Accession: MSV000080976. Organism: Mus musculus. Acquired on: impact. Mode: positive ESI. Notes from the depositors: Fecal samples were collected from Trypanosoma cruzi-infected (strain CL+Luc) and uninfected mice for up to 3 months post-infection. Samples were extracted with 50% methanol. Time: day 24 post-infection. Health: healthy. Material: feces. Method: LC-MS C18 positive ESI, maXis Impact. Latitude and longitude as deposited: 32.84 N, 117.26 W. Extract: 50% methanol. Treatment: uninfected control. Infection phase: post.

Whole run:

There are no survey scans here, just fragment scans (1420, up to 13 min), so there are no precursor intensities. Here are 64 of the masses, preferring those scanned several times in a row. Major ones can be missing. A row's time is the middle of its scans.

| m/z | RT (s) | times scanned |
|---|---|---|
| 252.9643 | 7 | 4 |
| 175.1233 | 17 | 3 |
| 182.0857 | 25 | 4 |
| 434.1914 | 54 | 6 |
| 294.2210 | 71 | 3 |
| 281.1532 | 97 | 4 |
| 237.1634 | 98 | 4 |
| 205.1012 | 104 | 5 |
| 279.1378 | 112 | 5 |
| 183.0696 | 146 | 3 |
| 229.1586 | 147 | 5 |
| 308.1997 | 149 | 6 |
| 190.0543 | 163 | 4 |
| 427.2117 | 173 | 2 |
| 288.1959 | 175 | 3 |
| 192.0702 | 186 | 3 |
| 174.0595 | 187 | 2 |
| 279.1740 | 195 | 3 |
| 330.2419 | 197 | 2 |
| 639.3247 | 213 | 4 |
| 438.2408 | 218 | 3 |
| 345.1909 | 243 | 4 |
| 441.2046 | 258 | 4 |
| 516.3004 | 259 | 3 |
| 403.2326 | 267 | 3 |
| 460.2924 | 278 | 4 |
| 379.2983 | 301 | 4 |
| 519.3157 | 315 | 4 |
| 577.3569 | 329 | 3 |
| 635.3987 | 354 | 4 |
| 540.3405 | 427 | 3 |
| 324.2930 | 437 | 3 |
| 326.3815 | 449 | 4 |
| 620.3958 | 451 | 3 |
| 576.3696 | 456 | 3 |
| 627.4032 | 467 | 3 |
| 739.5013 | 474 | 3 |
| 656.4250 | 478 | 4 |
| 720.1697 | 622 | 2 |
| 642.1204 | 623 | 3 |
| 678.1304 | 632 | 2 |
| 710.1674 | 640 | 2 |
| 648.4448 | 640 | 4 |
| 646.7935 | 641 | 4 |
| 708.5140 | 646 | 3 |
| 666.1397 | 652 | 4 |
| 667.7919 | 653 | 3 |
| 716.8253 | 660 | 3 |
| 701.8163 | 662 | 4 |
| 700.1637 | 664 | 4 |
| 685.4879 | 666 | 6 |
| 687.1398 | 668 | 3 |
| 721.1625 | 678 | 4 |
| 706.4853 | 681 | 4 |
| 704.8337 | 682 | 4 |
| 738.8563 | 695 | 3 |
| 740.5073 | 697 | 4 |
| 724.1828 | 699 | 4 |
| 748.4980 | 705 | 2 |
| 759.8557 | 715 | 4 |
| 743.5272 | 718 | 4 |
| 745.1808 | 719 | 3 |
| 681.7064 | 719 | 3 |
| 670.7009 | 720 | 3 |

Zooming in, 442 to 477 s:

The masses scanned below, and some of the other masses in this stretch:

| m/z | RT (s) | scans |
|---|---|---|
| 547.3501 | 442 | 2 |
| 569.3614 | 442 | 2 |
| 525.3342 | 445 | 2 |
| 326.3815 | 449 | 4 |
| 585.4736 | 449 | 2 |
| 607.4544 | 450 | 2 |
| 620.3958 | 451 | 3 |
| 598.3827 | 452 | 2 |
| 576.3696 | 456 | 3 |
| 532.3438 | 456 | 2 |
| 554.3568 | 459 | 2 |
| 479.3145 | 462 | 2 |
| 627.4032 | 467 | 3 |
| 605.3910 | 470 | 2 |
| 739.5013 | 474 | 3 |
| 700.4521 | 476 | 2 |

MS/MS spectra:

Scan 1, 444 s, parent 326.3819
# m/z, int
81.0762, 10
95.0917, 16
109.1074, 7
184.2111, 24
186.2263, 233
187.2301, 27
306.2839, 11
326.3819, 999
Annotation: Tentative composition C22H48N+. A better scan would help confirm this.

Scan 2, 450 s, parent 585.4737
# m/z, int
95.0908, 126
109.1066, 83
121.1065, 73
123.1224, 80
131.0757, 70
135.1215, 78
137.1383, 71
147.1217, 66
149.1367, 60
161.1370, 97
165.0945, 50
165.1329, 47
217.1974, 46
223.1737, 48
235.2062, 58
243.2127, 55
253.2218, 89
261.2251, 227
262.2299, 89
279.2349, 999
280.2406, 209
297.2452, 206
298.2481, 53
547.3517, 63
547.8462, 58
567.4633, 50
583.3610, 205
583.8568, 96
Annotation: Tentative composition C34H65O7+.
Peak formulas, by exact mass: 567.4633: C34H63O6+ | 297.2452: C18H33O3+ | 279.2349: C18H31O2+ | 261.2251: C18H29O+ | 243.2127: C18H27+ | 235.2062: C16H27O+ | 217.1974: C16H25+

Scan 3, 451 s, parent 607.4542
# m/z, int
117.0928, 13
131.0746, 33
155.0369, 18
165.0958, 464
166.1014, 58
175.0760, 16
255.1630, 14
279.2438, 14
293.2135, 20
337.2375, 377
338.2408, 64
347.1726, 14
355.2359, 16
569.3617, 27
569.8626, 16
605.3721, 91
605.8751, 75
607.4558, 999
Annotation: Tentative composition C34H64NaO7+. A better scan would help confirm this.

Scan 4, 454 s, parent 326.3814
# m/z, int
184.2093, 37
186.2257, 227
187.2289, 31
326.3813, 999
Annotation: Composition C22H48N+; not identified further. A better scan would help confirm this.

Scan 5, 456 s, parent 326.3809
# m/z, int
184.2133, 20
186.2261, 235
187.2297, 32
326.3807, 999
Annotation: Composition C22H48N+; not identified further. A better scan would help confirm this.

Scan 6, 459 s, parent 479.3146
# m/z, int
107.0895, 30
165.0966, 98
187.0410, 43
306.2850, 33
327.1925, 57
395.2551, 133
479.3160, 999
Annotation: Likely formula C29H44O4 ([M+Na]+, ion C29H44NaO4+). (p = 0.76).
Possible structures for C29H44O4 [M+Na]+ (probability): CC(C)=CC(O)C(O)C(C)=CCCC(C)=CCCC1(C)CCc2c(C)c(O)c(C)c(C)c2O1 (in silico), p=8% | CC(=CCCC(C)=CCCC1(C)CCc2c(C)c(O)c(C)c(C)c2O1)CCC=C(CO)CO, p=4% | not listed, p=88%
Peak formulas, by exact mass: 479.3160: C29H44NaO4+ precursor | 395.2551: C24H36NaO3+ | 327.1925: C19H28NaO3+ | 187.0410: C11H7O3+

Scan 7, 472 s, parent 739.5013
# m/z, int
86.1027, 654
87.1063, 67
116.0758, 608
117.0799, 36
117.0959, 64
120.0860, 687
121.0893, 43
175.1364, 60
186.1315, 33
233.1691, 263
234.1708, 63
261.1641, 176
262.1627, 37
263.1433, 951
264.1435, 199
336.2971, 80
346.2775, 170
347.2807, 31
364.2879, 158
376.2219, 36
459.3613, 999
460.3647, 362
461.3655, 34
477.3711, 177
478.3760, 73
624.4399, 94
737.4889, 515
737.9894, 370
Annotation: Likely formula C42H66N4O7 ([M+H]+, ion C42H67N4O7+). (p = 0.85). Likely class: Carboxylic acids and derivatives. A better scan would help confirm this.
Peak formulas, by exact mass: 624.4399: C37H58N3O5+ | 364.2879: C22H38NO3+ | 346.2775: C22H36NO2+ | 261.1641: C20H21+

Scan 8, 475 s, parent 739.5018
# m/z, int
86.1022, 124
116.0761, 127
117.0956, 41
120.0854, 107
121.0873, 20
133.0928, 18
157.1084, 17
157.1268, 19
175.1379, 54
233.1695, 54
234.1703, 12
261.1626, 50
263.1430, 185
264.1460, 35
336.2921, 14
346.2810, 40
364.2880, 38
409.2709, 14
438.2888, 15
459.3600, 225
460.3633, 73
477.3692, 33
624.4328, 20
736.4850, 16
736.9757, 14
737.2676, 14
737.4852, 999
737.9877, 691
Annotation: Tentative composition C42H67N4O7+. A better scan would help confirm this.

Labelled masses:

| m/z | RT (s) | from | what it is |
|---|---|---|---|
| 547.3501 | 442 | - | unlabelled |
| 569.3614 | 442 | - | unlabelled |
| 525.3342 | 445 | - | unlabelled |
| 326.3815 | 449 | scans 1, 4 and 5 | tentatively C22H48N+ |
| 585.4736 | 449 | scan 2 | tentatively C34H65O7+ |
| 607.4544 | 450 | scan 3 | tentatively C34H64NaO7+ |
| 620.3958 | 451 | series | likely an ethoxylated polymer, in a series 44.026 Da apart in neutral mass |
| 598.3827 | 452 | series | likely an ethoxylated polymer, in a series 44.026 Da apart in neutral mass |
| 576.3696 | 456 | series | likely an ethoxylated polymer, in a series 44.026 Da apart in neutral mass |
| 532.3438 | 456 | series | likely an ethoxylated polymer, in a series 44.026 Da apart in neutral mass |
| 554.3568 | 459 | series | likely an ethoxylated polymer, in a series 44.026 Da apart in neutral mass |
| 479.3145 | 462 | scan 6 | probably C29H44O4 [M+Na]+ |
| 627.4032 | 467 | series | likely an ethoxylated polymer, in a series 44.026 Da apart in neutral mass |
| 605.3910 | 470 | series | likely an ethoxylated polymer, in a series 44.026 Da apart in neutral mass |
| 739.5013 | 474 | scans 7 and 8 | probably C42H66N4O7 [M+H]+ |
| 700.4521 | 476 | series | likely an ethoxylated polymer, in a series 44.026 Da apart in neutral mass |